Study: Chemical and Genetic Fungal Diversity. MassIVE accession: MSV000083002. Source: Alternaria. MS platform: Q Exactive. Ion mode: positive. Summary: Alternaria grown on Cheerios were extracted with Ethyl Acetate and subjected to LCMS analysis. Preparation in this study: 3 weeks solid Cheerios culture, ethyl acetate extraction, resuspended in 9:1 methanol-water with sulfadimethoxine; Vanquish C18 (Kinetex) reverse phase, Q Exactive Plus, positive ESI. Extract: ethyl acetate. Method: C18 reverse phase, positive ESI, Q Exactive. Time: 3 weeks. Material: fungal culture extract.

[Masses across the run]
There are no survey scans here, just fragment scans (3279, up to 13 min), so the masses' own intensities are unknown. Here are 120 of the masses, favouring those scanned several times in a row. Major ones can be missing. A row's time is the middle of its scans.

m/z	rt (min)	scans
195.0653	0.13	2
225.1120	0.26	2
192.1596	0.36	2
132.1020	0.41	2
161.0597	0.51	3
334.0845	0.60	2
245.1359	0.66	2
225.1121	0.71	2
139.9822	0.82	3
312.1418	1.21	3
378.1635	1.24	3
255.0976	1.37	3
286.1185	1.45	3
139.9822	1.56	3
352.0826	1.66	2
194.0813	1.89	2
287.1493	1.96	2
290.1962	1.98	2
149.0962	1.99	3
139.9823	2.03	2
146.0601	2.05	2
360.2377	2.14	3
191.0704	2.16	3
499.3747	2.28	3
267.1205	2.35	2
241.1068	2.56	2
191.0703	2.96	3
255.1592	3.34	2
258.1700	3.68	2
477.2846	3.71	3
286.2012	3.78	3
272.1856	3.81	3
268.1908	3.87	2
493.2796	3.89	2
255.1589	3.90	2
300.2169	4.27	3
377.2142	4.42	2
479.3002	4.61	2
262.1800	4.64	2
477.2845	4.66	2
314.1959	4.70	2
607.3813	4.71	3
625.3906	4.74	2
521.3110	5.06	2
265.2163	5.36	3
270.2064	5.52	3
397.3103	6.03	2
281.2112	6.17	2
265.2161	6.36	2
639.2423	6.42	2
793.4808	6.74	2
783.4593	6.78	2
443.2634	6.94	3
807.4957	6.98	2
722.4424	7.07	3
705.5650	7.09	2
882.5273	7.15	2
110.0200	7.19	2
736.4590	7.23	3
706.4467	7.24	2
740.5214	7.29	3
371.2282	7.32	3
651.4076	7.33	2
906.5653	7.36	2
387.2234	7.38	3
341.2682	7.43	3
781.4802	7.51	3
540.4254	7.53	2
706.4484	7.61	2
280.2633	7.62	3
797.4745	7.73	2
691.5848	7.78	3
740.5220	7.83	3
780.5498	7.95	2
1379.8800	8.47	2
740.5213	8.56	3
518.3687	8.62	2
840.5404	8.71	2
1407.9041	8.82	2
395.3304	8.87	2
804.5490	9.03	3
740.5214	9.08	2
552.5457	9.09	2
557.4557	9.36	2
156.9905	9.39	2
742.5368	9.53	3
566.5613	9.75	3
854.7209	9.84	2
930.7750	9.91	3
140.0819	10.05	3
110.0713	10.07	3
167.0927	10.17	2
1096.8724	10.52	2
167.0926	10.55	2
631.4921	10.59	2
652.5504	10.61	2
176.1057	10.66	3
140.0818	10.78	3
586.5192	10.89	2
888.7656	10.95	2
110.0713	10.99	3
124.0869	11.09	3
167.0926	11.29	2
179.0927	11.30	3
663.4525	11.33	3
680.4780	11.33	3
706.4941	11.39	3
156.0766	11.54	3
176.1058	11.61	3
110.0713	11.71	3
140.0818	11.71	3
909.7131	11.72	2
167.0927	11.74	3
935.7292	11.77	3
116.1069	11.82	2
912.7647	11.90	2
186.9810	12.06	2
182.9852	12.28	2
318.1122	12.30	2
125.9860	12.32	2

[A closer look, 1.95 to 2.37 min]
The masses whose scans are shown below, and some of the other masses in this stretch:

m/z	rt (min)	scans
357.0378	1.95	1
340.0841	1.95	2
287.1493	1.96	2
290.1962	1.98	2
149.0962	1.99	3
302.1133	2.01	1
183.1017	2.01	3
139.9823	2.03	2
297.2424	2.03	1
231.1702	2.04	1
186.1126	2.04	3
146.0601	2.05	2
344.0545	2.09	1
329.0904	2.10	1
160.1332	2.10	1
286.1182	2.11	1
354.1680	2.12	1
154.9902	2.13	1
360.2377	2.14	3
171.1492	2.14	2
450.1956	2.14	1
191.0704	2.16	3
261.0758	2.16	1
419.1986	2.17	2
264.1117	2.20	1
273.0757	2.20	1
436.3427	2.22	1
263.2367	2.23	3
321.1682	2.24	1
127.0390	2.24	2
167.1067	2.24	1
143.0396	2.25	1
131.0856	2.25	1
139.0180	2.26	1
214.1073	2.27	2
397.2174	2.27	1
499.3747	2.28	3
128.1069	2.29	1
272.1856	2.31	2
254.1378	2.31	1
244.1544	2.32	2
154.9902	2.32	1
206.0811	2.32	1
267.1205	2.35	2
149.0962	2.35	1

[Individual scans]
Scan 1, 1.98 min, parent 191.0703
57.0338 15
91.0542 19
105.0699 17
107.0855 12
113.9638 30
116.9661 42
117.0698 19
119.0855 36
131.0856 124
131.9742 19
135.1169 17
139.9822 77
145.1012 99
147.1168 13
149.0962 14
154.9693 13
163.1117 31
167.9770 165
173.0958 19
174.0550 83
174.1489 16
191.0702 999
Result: Best ion formula, uncertain: C11H11O3+. A better scan would help confirm this.

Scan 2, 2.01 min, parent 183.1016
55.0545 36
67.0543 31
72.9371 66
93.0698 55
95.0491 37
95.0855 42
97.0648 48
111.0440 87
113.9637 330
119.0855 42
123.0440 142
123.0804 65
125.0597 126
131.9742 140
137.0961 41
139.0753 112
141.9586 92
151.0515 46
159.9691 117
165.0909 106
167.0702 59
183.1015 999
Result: Ion C10H15O3+, likely [M+H]+ of C10H14O3; structure open.
Chance of each structure for C10H14O3 [M+H]+:
Ramulosin, CC1CC2CCCC(O)=C2C(=O)O1, p=0.10
none of these, p=0.90
Assigned peaks:
183.1015 = C10H15O3+ precursor
167.0702 = C9H11O3+ (loss of CH4)
165.0909 = C10H13O2+ (loss of H2O)
139.0753 = C8H11O2+ (loss of C2H4O)
137.0961 = C9H13O+ (loss of CH2O2)
125.0597 = C7H9O2+ (loss of C3H6O)
123.0804 = C8H11O+ (loss of C2H4O2)
123.0440 = C7H7O2+ (loss of C3H8O)
119.0855 = C9H11+ (loss of CH2O2 + H2O)
111.0440 = C6H7O2+ (loss of C4H8O)
97.0648 = C6H9O+ (loss of C4H6O2)
95.0855 = C7H11+ (loss of C3H4O3)
95.0491 = C6H7O+ (loss of C4H8O2)
93.0698 = C7H9+ (loss of C3H6O3)
67.0543 = C5H7+ (loss of C5H8O3)
55.0545 = C4H7+ (loss of C6H8O3)

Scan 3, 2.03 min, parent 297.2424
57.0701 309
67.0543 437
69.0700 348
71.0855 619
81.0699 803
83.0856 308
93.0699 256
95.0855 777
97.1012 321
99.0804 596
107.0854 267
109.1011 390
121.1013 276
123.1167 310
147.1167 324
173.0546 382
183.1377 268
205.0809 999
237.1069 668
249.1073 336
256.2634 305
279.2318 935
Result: Losses from the precursor: H2O to 279.2318. Fragments with one fitting formula: 123.1167 C9H15+, 109.1011 C8H13+, 107.0854 C8H11+, 99.0804 C6H11O+, 97.1012 C7H13+, 95.0855 C7H11+, 93.0699 C7H9+, 83.0856 C6H11+, 81.0699 C6H9+, 71.0855 C5H11+, 69.0700 C5H9+, 67.0543 C5H7+, 57.0701 C4H9+.

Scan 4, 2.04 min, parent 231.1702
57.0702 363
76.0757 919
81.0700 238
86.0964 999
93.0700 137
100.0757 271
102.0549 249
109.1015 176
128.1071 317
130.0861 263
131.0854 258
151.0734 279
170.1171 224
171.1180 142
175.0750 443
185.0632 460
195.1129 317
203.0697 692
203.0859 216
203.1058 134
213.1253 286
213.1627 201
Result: Ion C11H23N2O3+, likely [M+H]+ of C11H22N2O3; structure open.
Assigned peaks:
170.1171 = C9H16NO2+ (loss of C2H7NO)
131.0854 = C10H11+
130.0861 = C6H12NO2+ (loss of C5H11NO)
128.1071 = C7H14NO+ (loss of C4H9NO2)
109.1015 = C8H13+ (loss of C3H10N2O3)
102.0549 = C4H8NO2+ (loss of C7H15NO)
100.0757 = C5H10NO+ (loss of C6H13NO2)
93.0700 = C7H9+
86.0964 = C5H12N+ (loss of C6H11NO3)
81.0700 = C6H9+ (loss of C5H14N2O3)
76.0757 = C3H10NO+ (loss of C8H13NO2)
57.0702 = C4H9+ (loss of C7H14N2O3)

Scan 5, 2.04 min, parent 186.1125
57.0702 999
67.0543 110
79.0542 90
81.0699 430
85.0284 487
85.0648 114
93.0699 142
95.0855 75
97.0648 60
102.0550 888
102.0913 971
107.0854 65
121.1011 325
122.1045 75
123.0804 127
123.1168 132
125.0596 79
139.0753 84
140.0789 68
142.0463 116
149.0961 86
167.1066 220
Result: Ion C9H16NO3+, likely [M+H]+ of C9H15NO3; structure open.
Chance of each structure for C9H15NO3 [M+H]+:
CC(=O)CC(=O)NC(=O)CC(C)C (in silico), p=0.07
2-methyl-N-(3-oxobutanoyl)butanamide, CCC(C)C(=O)NC(=O)CC(C)=O, p=0.06
N-(3-oxobutanoyl)pentanamide, CCCCC(=O)NC(=O)CC(C)=O, p=0.04
none of these, p=0.83
Assigned peaks:
139.0753 = C8H11O2+ (loss of CH5NO)
125.0596 = C7H9O2+ (loss of C2H7NO)
123.0804 = C8H11O+ (loss of CH5NO2)
107.0854 = C8H11+ (loss of CH5NO3)
102.0913 = C5H12NO+ (loss of C4H4O2)
102.0550 = C4H8NO2+ (loss of C5H8O)
97.0648 = C6H9O+ (loss of C3H7NO2)
95.0855 = C7H11+ (loss of C2H5NO3)
93.0699 = C7H9+ (loss of C2H7NO3)
85.0648 = C5H9O+ (loss of C4H7NO2)
85.0284 = C4H5O2+ (loss of C5H11NO)
81.0699 = C6H9+ (loss of C3H7NO3)
79.0542 = C6H7+ (loss of C3H9NO3)
67.0543 = C5H7+ (loss of C4H9NO3)
57.0702 = C4H9+ (loss of C5H7NO3)

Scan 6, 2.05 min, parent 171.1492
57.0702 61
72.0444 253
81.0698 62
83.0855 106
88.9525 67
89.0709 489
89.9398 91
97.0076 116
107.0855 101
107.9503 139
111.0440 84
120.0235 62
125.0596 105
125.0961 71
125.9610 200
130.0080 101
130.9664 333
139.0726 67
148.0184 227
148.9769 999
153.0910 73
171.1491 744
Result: Best ion formula, uncertain: C9H19N2O+. Much of the strong signal is not assigned to this ion.

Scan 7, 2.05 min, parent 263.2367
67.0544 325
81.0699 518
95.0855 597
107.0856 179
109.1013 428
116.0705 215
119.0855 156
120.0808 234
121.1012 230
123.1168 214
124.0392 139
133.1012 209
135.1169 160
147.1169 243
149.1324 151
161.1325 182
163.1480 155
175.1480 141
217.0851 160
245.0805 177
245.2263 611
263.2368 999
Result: Losses from the precursor: H2O to 245.2263. Fragments with one fitting formula: 163.1480 C12H19+, 161.1325 C12H17+, 149.1324 C11H17+, 147.1169 C11H15+, 135.1169 C10H15+, 133.1012 C10H13+, 123.1168 C9H15+, 119.0855 C9H11+, 109.1013 C8H13+, 107.0856 C8H11+, 95.0855 C7H11+, 81.0699 C6H9+, 67.0544 C5H7+.

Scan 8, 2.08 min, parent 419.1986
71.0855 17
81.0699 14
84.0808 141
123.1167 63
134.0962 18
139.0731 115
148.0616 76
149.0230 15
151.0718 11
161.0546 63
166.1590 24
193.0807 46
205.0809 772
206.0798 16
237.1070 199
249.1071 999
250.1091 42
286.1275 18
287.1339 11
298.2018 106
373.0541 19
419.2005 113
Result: Fragments with one fitting formula: 148.0616 C6H6N5+, 123.1167 C9H15+, 84.0808 C5H10N+.

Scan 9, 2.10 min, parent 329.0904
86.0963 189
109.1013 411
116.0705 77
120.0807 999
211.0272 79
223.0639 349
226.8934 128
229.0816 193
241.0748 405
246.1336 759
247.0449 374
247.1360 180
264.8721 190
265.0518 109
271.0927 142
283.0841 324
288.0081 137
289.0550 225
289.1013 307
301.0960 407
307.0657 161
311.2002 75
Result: Losses from the precursor: CO to 301.0960, CH2O2 to 283.0841. Fragments with one fitting formula: 120.0807 C8H10N+, 116.0705 C5H10NO2+, 109.1013 C8H13+, 86.0963 C5H12N+. Often a marker: 120.0807 (phenylalanine immonium), 86.0963 (leucine or isoleucine immonium); isomers are possible.

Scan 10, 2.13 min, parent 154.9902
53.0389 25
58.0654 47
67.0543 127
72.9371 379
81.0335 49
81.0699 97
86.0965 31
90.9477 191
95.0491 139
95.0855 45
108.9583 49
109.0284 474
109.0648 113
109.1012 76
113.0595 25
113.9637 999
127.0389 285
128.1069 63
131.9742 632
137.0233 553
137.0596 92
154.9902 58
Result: Likely iron adduct ion: FeC4H7N2O+.

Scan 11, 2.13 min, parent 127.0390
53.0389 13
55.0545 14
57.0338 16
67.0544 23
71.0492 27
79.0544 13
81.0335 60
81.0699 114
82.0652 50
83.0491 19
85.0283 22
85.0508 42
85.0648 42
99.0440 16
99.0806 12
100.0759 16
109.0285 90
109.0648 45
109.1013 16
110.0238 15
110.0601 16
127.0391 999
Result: Composition C6H7O3+; not identified further.

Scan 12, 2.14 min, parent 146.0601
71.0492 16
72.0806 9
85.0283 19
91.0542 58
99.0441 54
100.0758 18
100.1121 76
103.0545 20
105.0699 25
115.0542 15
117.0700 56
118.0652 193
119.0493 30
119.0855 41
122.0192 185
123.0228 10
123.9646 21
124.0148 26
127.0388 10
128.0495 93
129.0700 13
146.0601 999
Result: Best ion formula, uncertain: C9H8NO+.

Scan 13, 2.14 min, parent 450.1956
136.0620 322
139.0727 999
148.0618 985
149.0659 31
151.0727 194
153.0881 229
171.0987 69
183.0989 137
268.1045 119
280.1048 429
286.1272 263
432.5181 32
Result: Fragments with one fitting formula: 148.0618 C6H6N5+, 136.0620 C5H6N5+. Often a marker: 136.0620 (protonated adenine); isomers are possible.

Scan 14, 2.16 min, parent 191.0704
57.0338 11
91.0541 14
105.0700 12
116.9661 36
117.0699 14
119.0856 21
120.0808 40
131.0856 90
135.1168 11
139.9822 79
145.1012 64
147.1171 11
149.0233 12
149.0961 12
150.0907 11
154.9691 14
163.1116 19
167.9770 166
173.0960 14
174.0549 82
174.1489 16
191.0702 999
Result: Fragments with one fitting formula: 131.0856 C10H11+, 119.0856 C9H11+, 117.0699 C9H9+, 105.0700 C8H9+, 91.0541 C7H7+, 57.0338 C3H5O+.

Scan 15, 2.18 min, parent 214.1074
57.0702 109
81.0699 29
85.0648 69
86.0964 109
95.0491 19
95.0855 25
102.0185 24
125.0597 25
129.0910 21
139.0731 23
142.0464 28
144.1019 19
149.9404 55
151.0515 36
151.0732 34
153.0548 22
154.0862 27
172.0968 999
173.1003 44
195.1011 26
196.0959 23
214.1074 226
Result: Ion C10H16NO4+, likely [M+H]+ of C10H15NO4; structure open.
Assigned peaks:
214.1074 = C10H16NO4+ precursor
172.0968 = C8H14NO3+ (loss of C2H2O)
86.0964 = C5H12N+ (loss of C5H4O4)
85.0648 = C5H9O+ (loss of C5H7NO3)
57.0702 = C4H9+ (loss of C6H7NO4)

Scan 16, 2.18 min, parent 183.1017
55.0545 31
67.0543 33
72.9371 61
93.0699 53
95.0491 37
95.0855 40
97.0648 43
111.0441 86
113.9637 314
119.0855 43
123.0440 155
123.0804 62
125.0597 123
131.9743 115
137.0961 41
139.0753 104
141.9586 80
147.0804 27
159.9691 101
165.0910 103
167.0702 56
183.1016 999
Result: Ion C10H15O3+, likely [M+H]+ of C10H14O3; structure open.
Chance of each structure for C10H14O3 [M+H]+:
Ramulosin, CC1CC2CCCC(O)=C2C(=O)O1, p=0.10
none of these, p=0.90
Assigned peaks:
183.1016 = C10H15O3+ precursor
167.0702 = C9H11O3+ (loss of CH4)
165.0910 = C10H13O2+ (loss of H2O)
147.0804 = C10H11O+ (loss of 2 H2O)
139.0753 = C8H11O2+ (loss of C2H4O)
137.0961 = C9H13O+ (loss of CH2O2)
125.0597 = C7H9O2+ (loss of C3H6O)
123.0804 = C8H11O+ (loss of C2H4O2)
123.0440 = C7H7O2+ (loss of C3H8O)
119.0855 = C9H11+ (loss of CH2O2 + H2O)
111.0441 = C6H7O2+ (loss of C4H8O)
97.0648 = C6H9O+ (loss of C4H6O2)
95.0855 = C7H11+ (loss of C3H4O3)
95.0491 = C6H7O+ (loss of C4H8O2)
93.0699 = C7H9+ (loss of C3H6O3)
67.0543 = C5H7+ (loss of C5H8O3)
55.0545 = C4H7+ (loss of C6H8O3)

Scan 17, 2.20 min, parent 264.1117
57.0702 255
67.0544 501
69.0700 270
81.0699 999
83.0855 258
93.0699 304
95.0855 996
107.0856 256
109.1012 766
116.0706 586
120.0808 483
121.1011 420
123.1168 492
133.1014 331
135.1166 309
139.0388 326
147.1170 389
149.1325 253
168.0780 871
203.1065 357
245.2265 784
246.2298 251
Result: Fragments with one fitting formula: 133.1014 C10H13+, 120.0808 C8H10N+, 116.0706 C5H10NO2+, 109.1012 C8H13+, 107.0856 C8H11+, 95.0855 C7H11+, 93.0699 C7H9+, 83.0855 C6H11+, 81.0699 C6H9+, 69.0700 C5H9+, 67.0544 C5H7+, 57.0702 C4H9+. Often a marker: 120.0808 (phenylalanine immonium); isomers are possible.

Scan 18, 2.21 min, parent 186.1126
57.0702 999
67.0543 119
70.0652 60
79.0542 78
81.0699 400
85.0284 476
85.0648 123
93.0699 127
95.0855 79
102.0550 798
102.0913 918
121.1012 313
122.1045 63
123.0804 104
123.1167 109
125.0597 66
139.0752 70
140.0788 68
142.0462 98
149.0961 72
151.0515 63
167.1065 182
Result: Ion C9H16NO3+, likely [M+H]+ of C9H15NO3; structure open.
Chance of each structure for C9H15NO3 [M+H]+:
CC(=O)CC(=O)NC(=O)CC(C)C (in silico), p=0.07
2-methyl-N-(3-oxobutanoyl)butanamide, CCC(C)C(=O)NC(=O)CC(C)=O, p=0.06
N-(3-oxobutanoyl)pentanamide, CCCCC(=O)NC(=O)CC(C)=O, p=0.04
none of these, p=0.83
Assigned peaks:
139.0752 = C8H11O2+ (loss of CH5NO)
125.0597 = C7H9O2+ (loss of C2H7NO)
123.0804 = C8H11O+ (loss of CH5NO2)
102.0913 = C5H12NO+ (loss of C4H4O2)
102.0550 = C4H8NO2+ (loss of C5H8O)
95.0855 = C7H11+ (loss of C2H5NO3)
93.0699 = C7H9+ (loss of C2H7NO3)
85.0648 = C5H9O+ (loss of C4H7NO2)
85.0284 = C4H5O2+ (loss of C5H11NO)
81.0699 = C6H9+ (loss of C3H7NO3)
79.0542 = C6H7+ (loss of C3H9NO3)
70.0652 = C4H8N+ (loss of C5H8O3)
67.0543 = C5H7+ (loss of C4H9NO3)
57.0702 = C4H9+ (loss of C5H7NO3)

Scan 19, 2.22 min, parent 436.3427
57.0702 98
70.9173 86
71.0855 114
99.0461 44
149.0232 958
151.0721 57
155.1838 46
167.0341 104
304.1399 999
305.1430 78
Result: Composition C26H46NO4+; not identified further. A better scan would help confirm this.
Chance of each structure for C26H42O4 [M+NH4]+:
Diisononyl phthalate, CC(C)CCCCCCOC(=O)c1ccccc1C(=O)OCCCCCCC(C)C, p=0.23
Dinonyl phthalate, CCCCCCCCCOC(=O)c1ccccc1C(=O)OCCCCCCCCC, p=0.05
Octyl decyl phthalate, CCCCCCCCCCOC(=O)c1ccccc1C(=O)OCCCCCCCC, p=0.03
none of these, p=0.69
Assigned peaks:
167.0341 = C8H7O4+
149.0232 = C8H5O3+
71.0855 = C5H11+
57.0702 = C4H9+

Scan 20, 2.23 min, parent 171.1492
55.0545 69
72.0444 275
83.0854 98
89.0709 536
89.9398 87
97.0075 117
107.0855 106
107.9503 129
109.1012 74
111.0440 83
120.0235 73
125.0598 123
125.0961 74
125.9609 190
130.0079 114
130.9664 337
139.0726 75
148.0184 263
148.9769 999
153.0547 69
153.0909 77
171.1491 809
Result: Best ion formula, uncertain: C9H19N2O+. Much of the strong signal is not assigned to this ion.

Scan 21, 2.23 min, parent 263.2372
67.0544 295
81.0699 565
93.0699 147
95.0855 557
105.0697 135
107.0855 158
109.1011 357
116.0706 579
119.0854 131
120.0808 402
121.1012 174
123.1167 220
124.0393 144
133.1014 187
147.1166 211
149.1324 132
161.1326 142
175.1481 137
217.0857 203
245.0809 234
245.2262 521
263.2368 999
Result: Losses from the precursor: H2O to 245.2262. Fragments with one fitting formula: 161.1326 C12H17+, 149.1324 C11H17+, 147.1166 C11H15+, 133.1014 C10H13+, 123.1167 C9H15+, 119.0854 C9H11+, 109.1011 C8H13+, 107.0855 C8H11+, 105.0697 C8H9+, 95.0855 C7H11+, 93.0699 C7H9+, 81.0699 C6H9+, 67.0544 C5H7+.

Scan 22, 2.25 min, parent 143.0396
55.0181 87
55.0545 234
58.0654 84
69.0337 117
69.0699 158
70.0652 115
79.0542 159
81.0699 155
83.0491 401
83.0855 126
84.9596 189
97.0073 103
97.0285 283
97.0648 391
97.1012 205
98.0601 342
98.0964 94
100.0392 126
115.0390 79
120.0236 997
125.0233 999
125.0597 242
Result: Fragments with one fitting formula: 98.0601 C5H8NO+, 97.0648 C6H9O+, 83.0491 C5H7O+, 81.0699 C6H9+, 79.0542 C6H7+, 70.0652 C4H8N+, 69.0699 C5H9+, 69.0337 C4H5O+.

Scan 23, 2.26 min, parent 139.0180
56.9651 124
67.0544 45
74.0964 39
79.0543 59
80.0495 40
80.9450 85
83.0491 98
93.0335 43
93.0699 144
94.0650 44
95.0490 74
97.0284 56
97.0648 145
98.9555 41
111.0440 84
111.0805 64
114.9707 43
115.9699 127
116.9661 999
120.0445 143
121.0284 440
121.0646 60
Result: No confident match or formula.

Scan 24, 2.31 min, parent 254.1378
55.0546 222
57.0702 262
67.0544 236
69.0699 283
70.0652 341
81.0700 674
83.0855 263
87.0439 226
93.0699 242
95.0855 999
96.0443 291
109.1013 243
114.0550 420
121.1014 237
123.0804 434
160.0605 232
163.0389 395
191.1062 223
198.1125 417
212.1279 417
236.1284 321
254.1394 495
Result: Losses from the precursor: H2O to 236.1284, C2H2O to 212.1279. Candidate ion formulas, none certain: C13H20NO4+, score 0.80. Top candidate: [M+H]+ of C13H19NO4. Assuming C13H20NO4+: fragments: 236.1284 C13H18NO3+, 212.1279 C11H18NO3+, 198.1125 C10H16NO3+, 191.1062 C12H15O2+, 160.0605 C6H10NO4+, 123.0804 C8H11O+, 114.0550 C5H8NO2+, 109.1013 C8H13+, 96.0443 C5H6NO+, 95.0855 C7H11+, 93.0699 C7H9+, 87.0439 C4H7O2+, 83.0855 C6H11+, 81.0700 C6H9+, 70.0652 C4H8N+, 69.0699 C5H9+, 67.0544 C5H7+, 57.0702 C4H9+, 55.0546 C4H7+.

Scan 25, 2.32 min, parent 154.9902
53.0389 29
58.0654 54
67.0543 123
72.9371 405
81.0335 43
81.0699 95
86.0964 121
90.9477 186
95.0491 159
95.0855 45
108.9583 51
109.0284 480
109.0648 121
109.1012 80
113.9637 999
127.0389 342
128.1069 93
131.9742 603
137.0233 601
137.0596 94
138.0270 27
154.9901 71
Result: Likely iron adduct ion: FeC4H7N2O+.

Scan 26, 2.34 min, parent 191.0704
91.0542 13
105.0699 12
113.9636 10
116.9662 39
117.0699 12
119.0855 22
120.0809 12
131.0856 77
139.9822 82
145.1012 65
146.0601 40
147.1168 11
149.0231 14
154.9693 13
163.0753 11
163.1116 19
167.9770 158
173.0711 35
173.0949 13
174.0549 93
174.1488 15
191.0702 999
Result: Composition C11H11O3+; not identified further. A better scan would help confirm this.

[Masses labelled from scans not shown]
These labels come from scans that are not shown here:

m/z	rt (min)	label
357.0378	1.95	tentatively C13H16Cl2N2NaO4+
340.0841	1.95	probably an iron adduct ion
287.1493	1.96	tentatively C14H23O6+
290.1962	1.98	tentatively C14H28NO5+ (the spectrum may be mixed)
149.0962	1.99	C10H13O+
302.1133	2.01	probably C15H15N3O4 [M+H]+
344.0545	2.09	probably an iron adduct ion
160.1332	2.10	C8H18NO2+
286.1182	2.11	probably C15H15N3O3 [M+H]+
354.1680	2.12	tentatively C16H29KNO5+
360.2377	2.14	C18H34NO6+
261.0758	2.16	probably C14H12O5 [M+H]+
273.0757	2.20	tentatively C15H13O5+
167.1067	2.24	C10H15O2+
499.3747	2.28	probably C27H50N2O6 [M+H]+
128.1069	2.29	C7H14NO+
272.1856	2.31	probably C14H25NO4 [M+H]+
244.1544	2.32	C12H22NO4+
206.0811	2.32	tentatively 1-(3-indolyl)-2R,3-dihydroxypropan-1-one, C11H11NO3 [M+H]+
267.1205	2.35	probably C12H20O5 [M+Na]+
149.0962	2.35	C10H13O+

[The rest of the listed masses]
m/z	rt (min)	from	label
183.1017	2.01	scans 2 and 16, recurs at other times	probably C10H14O3 [M+H]+ (perhaps background, or a peak's tail)
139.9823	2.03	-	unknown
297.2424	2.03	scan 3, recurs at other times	unknown (perhaps background, or a peak's tail)
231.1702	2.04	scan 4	probably C11H22N2O3 [M+H]+
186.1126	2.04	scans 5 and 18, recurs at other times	probably C9H15NO3 [M+H]+ (perhaps background, or a peak's tail)
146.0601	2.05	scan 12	tentatively C9H8NO+
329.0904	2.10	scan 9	unknown
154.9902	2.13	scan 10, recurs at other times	probably an iron adduct ion (perhaps background, or a peak's tail)
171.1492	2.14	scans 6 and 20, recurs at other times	tentatively C9H19N2O+ (the spectrum may be mixed) (perhaps background, or a peak's tail)
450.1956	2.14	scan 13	unknown
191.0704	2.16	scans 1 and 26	tentatively C11H11O3+
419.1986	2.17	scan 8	unknown
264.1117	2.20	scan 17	unknown
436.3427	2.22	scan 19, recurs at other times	probably C26H46NO4+ (perhaps background, or a peak's tail)
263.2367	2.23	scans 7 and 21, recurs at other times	unknown (perhaps background, or a peak's tail)
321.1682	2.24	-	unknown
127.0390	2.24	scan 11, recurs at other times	probably C6H7O3+ (perhaps background, or a peak's tail)
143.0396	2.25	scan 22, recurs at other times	unknown (perhaps background, or a peak's tail)
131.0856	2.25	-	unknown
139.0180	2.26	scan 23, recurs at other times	unknown (perhaps background, or a peak's tail)
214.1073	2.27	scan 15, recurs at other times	probably C10H15NO4 [M+H]+ (perhaps background, or a peak's tail)
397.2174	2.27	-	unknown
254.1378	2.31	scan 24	unknown
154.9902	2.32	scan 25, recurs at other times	probably an iron adduct ion (perhaps background, or a peak's tail)